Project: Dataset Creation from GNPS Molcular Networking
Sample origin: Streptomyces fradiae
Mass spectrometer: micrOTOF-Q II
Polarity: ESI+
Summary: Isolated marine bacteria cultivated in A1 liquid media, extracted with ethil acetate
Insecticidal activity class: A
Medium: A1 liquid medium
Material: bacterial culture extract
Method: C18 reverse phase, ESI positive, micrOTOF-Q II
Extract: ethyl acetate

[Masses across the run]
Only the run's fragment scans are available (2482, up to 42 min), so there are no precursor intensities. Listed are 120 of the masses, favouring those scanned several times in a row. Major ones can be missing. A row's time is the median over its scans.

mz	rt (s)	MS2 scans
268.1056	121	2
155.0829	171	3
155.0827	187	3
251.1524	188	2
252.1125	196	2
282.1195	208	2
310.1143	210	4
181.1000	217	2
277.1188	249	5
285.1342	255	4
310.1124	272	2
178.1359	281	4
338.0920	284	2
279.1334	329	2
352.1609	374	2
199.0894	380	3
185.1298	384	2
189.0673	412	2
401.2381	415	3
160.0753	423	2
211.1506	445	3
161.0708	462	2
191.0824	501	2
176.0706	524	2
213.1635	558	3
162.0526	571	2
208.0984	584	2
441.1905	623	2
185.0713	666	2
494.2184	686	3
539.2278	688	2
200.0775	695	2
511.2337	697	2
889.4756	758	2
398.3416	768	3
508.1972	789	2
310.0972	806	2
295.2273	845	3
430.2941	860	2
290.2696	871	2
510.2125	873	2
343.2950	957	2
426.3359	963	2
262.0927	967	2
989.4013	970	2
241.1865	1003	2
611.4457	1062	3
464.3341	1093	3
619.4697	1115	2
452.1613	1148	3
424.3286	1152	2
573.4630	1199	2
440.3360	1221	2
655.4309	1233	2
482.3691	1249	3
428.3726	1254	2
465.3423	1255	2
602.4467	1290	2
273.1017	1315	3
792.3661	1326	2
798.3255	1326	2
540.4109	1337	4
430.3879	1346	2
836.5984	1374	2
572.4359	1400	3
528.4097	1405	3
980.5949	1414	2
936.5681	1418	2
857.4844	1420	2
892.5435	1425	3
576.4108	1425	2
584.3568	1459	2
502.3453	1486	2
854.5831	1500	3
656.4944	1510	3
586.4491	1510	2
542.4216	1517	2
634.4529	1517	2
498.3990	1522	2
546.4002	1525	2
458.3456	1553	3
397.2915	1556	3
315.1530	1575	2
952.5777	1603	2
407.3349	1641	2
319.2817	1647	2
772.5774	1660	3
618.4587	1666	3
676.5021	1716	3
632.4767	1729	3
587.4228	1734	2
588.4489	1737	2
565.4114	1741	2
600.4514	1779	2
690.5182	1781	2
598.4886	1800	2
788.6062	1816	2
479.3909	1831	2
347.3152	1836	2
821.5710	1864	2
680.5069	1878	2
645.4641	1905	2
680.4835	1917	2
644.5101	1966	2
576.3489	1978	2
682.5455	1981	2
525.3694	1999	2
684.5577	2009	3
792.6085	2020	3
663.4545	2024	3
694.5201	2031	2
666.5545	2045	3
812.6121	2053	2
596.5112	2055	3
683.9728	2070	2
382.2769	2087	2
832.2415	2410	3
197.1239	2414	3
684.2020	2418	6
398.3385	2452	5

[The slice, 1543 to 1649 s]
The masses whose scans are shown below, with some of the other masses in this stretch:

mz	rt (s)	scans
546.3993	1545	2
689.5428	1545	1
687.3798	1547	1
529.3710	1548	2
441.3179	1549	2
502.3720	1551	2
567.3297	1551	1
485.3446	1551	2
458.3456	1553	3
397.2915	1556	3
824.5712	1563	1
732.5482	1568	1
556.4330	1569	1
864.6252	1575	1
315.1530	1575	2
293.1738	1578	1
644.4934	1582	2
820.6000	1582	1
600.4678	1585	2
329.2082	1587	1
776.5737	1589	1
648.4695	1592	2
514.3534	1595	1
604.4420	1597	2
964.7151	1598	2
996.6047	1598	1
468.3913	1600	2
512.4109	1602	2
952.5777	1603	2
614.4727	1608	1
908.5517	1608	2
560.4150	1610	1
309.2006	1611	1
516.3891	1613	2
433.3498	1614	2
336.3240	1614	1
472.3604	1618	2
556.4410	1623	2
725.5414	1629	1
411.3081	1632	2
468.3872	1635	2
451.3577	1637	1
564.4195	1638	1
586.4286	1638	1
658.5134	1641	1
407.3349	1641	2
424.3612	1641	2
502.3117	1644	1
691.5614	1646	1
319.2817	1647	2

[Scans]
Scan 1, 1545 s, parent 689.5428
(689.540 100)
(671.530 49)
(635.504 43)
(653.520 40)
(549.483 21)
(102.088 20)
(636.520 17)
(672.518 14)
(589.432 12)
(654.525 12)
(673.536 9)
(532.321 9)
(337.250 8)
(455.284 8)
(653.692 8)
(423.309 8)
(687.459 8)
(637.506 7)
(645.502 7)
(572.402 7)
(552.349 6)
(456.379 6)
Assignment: Formula candidates: C36H73N4O8+, score 0.28. Losses from the precursor: NH3 to 672.518, H2O to 671.530, 2 H2O to 653.520, 3 H2O to 635.504.

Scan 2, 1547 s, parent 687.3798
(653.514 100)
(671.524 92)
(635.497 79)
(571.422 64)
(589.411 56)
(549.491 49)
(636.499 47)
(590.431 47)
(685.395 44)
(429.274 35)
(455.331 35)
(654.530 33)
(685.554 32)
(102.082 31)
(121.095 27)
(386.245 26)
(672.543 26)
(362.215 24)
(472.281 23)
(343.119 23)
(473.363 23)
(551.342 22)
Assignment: By mass alone: 121.095 C4H13N2O2+.

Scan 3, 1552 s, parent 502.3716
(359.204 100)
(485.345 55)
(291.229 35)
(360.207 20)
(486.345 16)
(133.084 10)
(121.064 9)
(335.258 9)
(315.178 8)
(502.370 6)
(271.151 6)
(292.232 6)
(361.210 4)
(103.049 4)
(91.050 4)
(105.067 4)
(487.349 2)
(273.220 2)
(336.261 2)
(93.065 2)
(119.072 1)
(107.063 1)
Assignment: Ion C27H52NO7+, likely [M+NH4]+ of C27H48O7; structure open.
Peak formulas, by exact mass:
- 121.064 C8H9O+
- 271.151 C14H23O5+
- 315.178 C16H27O6+
- 359.204 C18H31O7+
- 485.345 C27H49O7+ loss of NH3
- 502.370 C27H52NO7+ precursor
Chance of each structure for C27H48O7 [M+NH4]+:
- CCCCCCC(C)(C)c1ccc(OCCOCCOCCOCCOCCOCCO)cc1 0.16
- CCCCCCCCCc1ccc(OCCOCCOCCOCCOCCOCCO)cc1 0.04
- something else 0.80

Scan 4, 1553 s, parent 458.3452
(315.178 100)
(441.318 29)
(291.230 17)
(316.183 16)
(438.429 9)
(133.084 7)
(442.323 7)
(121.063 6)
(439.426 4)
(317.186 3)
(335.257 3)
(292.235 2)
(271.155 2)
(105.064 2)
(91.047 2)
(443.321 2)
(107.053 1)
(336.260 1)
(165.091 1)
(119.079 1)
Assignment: Ion C25H48NO6+, likely [M+NH4]+ of C25H44O6; structure open.
Peak formulas, by exact mass:
- 121.063 C8H9O+
- 315.178 C16H27O6+
- 441.318 C25H45O6+ loss of NH3
Chance of each structure for C25H44O6 [M+NH4]+:
- CCCCCCC(C)(C)c1ccc(OCCOCCOCCOCCOCCO)cc1 0.26
- CCCCCCCCCc1ccc(OCCOCCOCCOCCOCCO)cc1 0.11
- CCCCCC(C)(CC)c1ccc(OCCOCCOCCOCCOCCO)cc1 0.04
- something else 0.59

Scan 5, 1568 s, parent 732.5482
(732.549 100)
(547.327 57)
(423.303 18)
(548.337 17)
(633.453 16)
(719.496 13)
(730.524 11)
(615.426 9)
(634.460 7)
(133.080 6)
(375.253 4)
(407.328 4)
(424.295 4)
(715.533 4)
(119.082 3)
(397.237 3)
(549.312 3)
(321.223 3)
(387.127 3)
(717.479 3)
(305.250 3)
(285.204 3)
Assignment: Ion formula probably C40H79NO8P+. A better scan would help confirm this.

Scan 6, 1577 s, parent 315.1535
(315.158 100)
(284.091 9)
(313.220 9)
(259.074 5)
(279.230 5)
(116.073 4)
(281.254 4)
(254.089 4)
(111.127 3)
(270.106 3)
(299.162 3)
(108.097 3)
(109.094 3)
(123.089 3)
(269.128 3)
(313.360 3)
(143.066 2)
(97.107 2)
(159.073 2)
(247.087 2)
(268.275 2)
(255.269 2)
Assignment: Ion formula C17H24NaO4+; adduct and structure open. Another ion of the same compound would help confirm this.

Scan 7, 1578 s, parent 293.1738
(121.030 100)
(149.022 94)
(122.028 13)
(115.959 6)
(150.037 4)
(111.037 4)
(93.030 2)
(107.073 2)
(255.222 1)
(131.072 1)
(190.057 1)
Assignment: Ion C17H25O4+, likely [M+H]+ of C17H24O4; structure open. Class: Benzene and substituted derivatives.
Peak formulas, by exact mass:
- 121.030 C7H5O2+
- 149.022 C8H5O3+

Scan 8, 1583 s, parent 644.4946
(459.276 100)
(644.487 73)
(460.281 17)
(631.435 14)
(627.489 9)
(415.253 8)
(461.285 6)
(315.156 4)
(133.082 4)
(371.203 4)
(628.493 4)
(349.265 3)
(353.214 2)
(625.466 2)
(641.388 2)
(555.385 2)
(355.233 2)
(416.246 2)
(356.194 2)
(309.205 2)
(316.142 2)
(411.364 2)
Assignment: Ion C32H70NO11+, likely [M+NH4]+ of C32H66O11; structure open. Class: Organooxygen compounds. A better scan would help confirm this.
Peak formulas, by exact mass:
- 415.253 C18H39O10+
- 459.276 C20H43O11+
- 644.487 C32H70NO11+ precursor
Chance of each structure for C32H66O11 [M+NH4]+:
- CC(C)CC(C)CC(CC(C)C)OCCOCCOCCOCCOCCOCCOCCOCCOCCOCCO 0.07
- CCCCCCCCCCC(C)OCCOCCOCCOCCOCCOCCOCCOCCOCCOCCO (in silico) 0.04
- CCCCCCCCCCCCOCCOCCOCCOCCOCCOCCOCCOCCOCCOCCO 0.04
- something else 0.85

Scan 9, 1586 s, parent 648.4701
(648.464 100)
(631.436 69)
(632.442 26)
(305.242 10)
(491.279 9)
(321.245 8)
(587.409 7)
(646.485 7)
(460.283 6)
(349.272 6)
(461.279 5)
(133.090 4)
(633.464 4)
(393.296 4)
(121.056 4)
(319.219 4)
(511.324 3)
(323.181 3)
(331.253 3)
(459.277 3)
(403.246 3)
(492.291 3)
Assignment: Ion C34H66NO10+, likely [M+NH4]+ of C34H62O10; structure open. A better scan would help confirm this.
Peak formulas, by exact mass:
- 349.272 C22H37O3+
- 460.283 C23H42NO8+
- 491.279 C24H43O10+
- 587.409 C32H59O9+ loss of C2H7NO
- 631.436 C34H63O10+ loss of NH3
- 648.464 C34H66NO10+ precursor
Chance of each structure for C34H62O10 [M+NH4]+:
- CCCCCCCCCCc1ccc(OCCOCCOCCOCCOCCOCCOCCOCCOCCO)cc1 (in silico) 0.12
- CCC(C)(C)c1ccc(OCCOCCOCCOCCOCCOCCOCCOCCOCCO)c(C(C)(C)CC)c1 0.05
- something else 0.83

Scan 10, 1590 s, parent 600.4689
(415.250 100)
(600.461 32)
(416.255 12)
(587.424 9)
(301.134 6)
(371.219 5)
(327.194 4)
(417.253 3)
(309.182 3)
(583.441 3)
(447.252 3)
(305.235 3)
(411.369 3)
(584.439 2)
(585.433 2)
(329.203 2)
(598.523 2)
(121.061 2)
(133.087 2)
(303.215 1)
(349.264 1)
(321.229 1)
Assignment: Tentatively Polidocanol, CCCCCCCCCCCCOCCOCCOCCOCCOCCOCCOCCOCCOCCO or a related isomer (C30H62O10, [M+NH4]+). Class: Organooxygen compounds.
Peak formulas, by exact mass:
- 415.250 C18H39O10+
- 600.461 C30H66NO10+ precursor
Chance of each structure for C30H62O10 [M+NH4]+:
- Polidocanol, CCCCCCCCCCCCOCCOCCOCCOCCOCCOCCOCCOCCOCCO 0.29
- CCCCCCCCCCC(C)OCCOCCOCCOCCOCCOCCOCCOCCOCCO (in silico) 0.06
- something else 0.65

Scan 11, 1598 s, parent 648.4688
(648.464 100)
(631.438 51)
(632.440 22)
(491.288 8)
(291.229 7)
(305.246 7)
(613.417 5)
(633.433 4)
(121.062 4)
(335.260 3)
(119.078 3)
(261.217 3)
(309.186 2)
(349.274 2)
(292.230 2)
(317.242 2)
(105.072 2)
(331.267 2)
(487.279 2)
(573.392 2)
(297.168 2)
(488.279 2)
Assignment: Ion formula C34H66NO10+; adduct and structure open.
Peak formulas, by exact mass:
- 261.217 C18H29O+
- 291.229 C19H31O2+
- 305.246 C20H33O2+
- 317.242 C21H33O2+
- 349.274 C22H37O3+
- 491.288 C24H43O10+
- 631.438 C34H63O10+ loss of NH3

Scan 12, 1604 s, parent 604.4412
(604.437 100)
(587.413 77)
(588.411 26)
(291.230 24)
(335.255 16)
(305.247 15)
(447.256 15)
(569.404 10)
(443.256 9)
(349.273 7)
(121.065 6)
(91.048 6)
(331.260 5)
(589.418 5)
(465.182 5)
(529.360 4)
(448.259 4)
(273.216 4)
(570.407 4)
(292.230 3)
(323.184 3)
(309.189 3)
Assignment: Ion formula C32H62NO9+; adduct and structure open.
Peak formulas, by exact mass:
- 121.065 C8H9O+
- 291.230 C19H31O2+
- 305.247 C20H33O2+
- 309.189 C14H29O7+
- 323.184 C18H27O5+
- 331.260 C22H35O2+
- 447.256 C22H39O9+
- 569.404 C32H57O8+ loss of H2O + NH3
- 587.413 C32H59O9+ loss of NH3
- 588.411 C31H58NO9+ loss of CH4
- 604.437 C32H62NO9+ precursor

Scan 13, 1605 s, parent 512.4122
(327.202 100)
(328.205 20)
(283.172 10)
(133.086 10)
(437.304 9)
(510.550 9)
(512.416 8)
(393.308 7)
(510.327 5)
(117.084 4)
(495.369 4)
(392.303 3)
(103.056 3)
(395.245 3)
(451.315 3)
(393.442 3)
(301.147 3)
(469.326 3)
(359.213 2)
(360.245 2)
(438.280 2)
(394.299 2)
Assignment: Ion formula probably C26H58NO8+.
Peak formulas, by exact mass:
- 133.086 C6H13O3+
- 283.172 C12H27O7+
- 327.202 C14H31O8+
- 512.416 C26H58NO8+ precursor
Chance of each structure for C26H54O8 [M+NH4]+:
- Dodecylheptaglycol, CCCCCCCCCCCCOCCOCCOCCOCCOCCOCCOCCO 0.38
- something else 0.62

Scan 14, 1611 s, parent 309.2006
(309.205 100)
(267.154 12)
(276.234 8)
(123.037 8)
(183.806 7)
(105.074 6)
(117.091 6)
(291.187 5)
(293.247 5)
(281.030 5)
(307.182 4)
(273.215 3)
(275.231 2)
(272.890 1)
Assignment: Losses from the precursor: H2O to 291.187, C3H6 to 267.154.

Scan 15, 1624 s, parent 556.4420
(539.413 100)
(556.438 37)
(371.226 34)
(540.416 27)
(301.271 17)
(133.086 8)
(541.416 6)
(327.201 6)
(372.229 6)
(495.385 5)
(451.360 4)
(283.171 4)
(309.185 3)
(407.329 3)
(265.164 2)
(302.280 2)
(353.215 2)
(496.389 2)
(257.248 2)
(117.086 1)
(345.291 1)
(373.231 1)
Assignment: Tentatively Octaethylene glycol monododecyl ether, CCCCCCCCCCCCOCCOCCOCCOCCOCCOCCOCCOCCO or a related isomer (C28H58O9, [M+NH4]+). Class: Organooxygen compounds.
Peak formulas, by exact mass:
- 133.086 C6H13O3+
- 301.271 C18H37O3+
- 327.201 C14H31O8+
- 371.226 C16H35O9+
- 495.385 C26H55O8+ loss of C2H7NO
- 539.413 C28H59O9+ loss of NH3
- 556.438 C28H62NO9+ precursor

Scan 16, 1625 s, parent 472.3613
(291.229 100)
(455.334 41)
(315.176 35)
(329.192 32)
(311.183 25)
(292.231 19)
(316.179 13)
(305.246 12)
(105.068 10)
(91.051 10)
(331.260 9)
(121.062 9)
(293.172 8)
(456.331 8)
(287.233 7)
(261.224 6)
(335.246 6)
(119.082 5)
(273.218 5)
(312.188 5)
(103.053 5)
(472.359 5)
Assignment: Ion C26H50NO6+, likely [M+NH4]+ of C26H46O6; structure open. Some main peaks are unassigned, so the spectrum may be mixed.

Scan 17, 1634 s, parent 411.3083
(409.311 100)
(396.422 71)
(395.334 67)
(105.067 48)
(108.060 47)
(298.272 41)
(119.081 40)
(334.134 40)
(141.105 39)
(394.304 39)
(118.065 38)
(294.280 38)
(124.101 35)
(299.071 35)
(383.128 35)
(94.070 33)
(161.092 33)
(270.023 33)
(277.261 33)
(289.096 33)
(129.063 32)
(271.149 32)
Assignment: Ion formula probably C24H43O5+. Another ion of the same compound would help confirm this.

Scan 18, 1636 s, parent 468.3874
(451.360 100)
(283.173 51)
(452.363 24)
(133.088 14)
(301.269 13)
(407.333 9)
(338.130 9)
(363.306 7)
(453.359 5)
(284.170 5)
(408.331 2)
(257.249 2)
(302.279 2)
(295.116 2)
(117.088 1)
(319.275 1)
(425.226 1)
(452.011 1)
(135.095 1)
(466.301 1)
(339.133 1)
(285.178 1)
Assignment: Tentatively Hexaethylene glycol monododecyl ether, CCCCCCCCCCCCOCCOCCOCCOCCOCCOCCO or a related isomer (C24H50O7, [M+NH4]+). Class: Organooxygen compounds.
Peak formulas, by exact mass:
- 283.173 C12H27O7+
- 284.170 C11H26NO7+
- 363.306 C20H43O5+
- 407.333 C22H47O6+ loss of C2H7NO
- 451.360 C24H51O7+ loss of NH3

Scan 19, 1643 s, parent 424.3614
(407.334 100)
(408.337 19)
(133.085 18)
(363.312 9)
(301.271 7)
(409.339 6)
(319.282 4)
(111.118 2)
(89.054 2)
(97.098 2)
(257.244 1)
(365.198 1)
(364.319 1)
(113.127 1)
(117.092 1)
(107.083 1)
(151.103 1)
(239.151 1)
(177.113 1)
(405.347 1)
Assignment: Tentatively Laureth-5, CCCCCCCCCCCCOCCOCCOCCOCCOCCO or a related isomer (C22H46O6, [M+NH4]+). Class: Organooxygen compounds.
Peak formulas, by exact mass:
- 319.282 C18H39O4+
- 363.312 C20H43O5+ loss of C2H7NO
- 407.334 C22H47O6+ loss of NH3

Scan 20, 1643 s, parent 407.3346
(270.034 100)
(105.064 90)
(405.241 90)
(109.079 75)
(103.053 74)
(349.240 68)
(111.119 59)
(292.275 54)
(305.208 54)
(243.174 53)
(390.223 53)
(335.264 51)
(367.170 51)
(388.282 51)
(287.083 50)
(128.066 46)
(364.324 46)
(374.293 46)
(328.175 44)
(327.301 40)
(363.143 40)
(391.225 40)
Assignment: Appears at about the same time as scan 19, and together they fit one molecule, C22H46O6, as [M+NH4]+ there and [M+H]+ here. The ion is then C22H47O6+.

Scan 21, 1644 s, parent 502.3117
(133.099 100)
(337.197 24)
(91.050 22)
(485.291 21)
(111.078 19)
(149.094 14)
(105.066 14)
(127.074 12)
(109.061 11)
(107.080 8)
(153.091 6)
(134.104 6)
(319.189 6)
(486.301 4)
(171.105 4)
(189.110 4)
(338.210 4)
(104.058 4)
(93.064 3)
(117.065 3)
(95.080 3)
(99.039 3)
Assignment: Level 3: C29H40O6 | [M+NH4]+ | C1(c2ccc(CCC)cc2)OC(CCC)C2OC(c3ccc(CCC)cc3)OC(C(O)CO)C2O1 or isomer. Class: Benzenoids / Benzene and substituted derivatives.
Peak formulas, by exact mass:
- 133.099 C10H13+
- 149.094 C10H13O+
- 153.091 C9H13O2+
- 189.110 C9H17O4+
- 485.291 C29H41O6+ loss of NH3

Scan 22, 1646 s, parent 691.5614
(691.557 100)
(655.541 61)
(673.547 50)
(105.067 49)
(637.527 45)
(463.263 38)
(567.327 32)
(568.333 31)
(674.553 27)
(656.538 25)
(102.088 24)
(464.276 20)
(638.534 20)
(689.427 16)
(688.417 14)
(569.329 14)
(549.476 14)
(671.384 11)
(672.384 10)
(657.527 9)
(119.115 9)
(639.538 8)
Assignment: Losses from the precursor: H2O to 673.547, 2 H2O to 655.541, 3 H2O to 637.527.

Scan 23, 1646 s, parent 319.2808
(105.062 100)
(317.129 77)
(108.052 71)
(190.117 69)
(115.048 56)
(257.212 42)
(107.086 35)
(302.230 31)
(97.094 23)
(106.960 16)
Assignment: By mass alone: 115.048 C4H7N2O2+, 107.086 C8H11+.

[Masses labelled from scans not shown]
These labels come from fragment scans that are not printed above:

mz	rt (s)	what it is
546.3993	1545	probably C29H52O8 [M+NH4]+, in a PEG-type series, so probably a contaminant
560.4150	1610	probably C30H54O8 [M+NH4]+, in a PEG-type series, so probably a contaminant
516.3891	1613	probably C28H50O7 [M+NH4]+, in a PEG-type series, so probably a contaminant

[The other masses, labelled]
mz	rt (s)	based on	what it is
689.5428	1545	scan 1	unknown
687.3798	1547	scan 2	unknown
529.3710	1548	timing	probably [M+H]+ of the molecule that gives 546.3993 (C29H52O8), in a PEG-type series, so probably a contaminant
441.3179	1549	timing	probably [M+H]+ of the molecule that gives 458.3456 (C25H44O6), in a PEG-type series, so probably a contaminant
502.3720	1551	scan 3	probably C27H48O7 [M+NH4]+, in a PEG-type series, so probably a contaminant
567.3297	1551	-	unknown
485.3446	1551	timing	probably [M+H]+ of the molecule that gives 502.3720 (C27H48O7), in a PEG-type series, so probably a contaminant
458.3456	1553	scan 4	probably C25H44O6 [M+NH4]+, in a PEG-type series, so probably a contaminant
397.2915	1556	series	likely an ethoxylated polymer, in a series 44.026 Da apart in neutral mass
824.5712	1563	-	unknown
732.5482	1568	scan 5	tentatively C40H79NO8P+, in a PEG-type series, so probably a contaminant
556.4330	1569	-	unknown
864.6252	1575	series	likely an ethoxylated polymer, in a series 44.026 Da apart in neutral mass
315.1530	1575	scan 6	probably C17H24NaO4+
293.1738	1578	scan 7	probably C17H24O4 [M+H]+
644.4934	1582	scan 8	probably C32H66O11 [M+NH4]+, in a PEG-type series, so probably a contaminant
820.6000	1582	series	likely an ethoxylated polymer, in a series 44.026 Da apart in neutral mass
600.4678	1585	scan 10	tentatively Polidocanol or an isomer, C30H62O10 [M+NH4]+, usually a lab contaminant
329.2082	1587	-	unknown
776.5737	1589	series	likely an ethoxylated polymer, in a series 44.026 Da apart in neutral mass
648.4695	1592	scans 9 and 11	probably C34H62O10 [M+NH4]+, in a PEG-type series, so probably a contaminant
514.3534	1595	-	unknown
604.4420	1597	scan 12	C32H62NO9+, in a PEG-type series, so probably a contaminant
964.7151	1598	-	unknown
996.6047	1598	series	likely an ethoxylated polymer, in a series 44.026 Da apart in neutral mass
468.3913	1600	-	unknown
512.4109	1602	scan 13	tentatively C26H58NO8+, in a PEG-type series, so probably a contaminant
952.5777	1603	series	likely an ethoxylated polymer, in a series 44.026 Da apart in neutral mass
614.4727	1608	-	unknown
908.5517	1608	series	likely an ethoxylated polymer, in a series 44.026 Da apart in neutral mass
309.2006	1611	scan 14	unknown
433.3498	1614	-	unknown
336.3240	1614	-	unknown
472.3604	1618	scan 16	probably C26H46O6 [M+NH4]+ (the spectrum may be mixed), in a PEG-type series, so probably a contaminant
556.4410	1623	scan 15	tentatively Octaethylene glycol monododecyl ether or an isomer, C28H58O9 [M+NH4]+, usually a lab contaminant
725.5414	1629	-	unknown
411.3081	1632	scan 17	tentatively C24H43O5+
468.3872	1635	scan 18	tentatively Hexaethylene glycol monododecyl ether or an isomer, C24H50O7 [M+NH4]+, usually a lab contaminant
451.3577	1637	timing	probably [M+H]+ of the molecule that gives 468.3872 (tentatively Hexaethylene glycol monododecyl ether or an isomer), usually a lab contaminant
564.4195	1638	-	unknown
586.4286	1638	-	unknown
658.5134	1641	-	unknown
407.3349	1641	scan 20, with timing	probably [M+H]+ of the molecule that gives 424.3612 (tentatively Laureth-5 or an isomer), usually a lab contaminant
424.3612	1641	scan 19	tentatively Laureth-5 or an isomer, C22H46O6 [M+NH4]+, usually a lab contaminant
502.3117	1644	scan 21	tentatively CCCc1ccc(C2OC(C(O)CO)C3OC(c4ccc(CCC)cc4)OC(CCC)C3O2)cc1 or an isomer, C29H40O6 [M+NH4]+
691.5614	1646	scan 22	unknown
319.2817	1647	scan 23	unknown

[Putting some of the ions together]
- At 1545 s, 2 masses probably come from one molecule, C29H52O8, in a PEG-type series, so probably a contaminant: 546.3993 [M+NH4]+ and 529.3710 [M+H]+.
- At 1551 s, 2 masses probably come from one molecule, C27H48O7, in a PEG-type series, so probably a contaminant: 502.3720 [M+NH4]+ and 485.3446 [M+H]+.
- At 1553 s, 2 masses probably come from one molecule, C25H44O6, in a PEG-type series, so probably a contaminant: 458.3456 [M+NH4]+ and 441.3179 [M+H]+.
- At 1635 s, 2 masses probably come from one molecule, tentatively Hexaethylene glycol monododecyl ether or an isomer (C24H50O7), usually a lab contaminant: 468.3872 [M+NH4]+ and 451.3577 [M+H]+.
- At 1641 s, 2 masses probably come from one molecule, tentatively Laureth-5 or an isomer (C22H46O6), usually a lab contaminant: 424.3612 [M+NH4]+ and 407.3349 [M+H]+.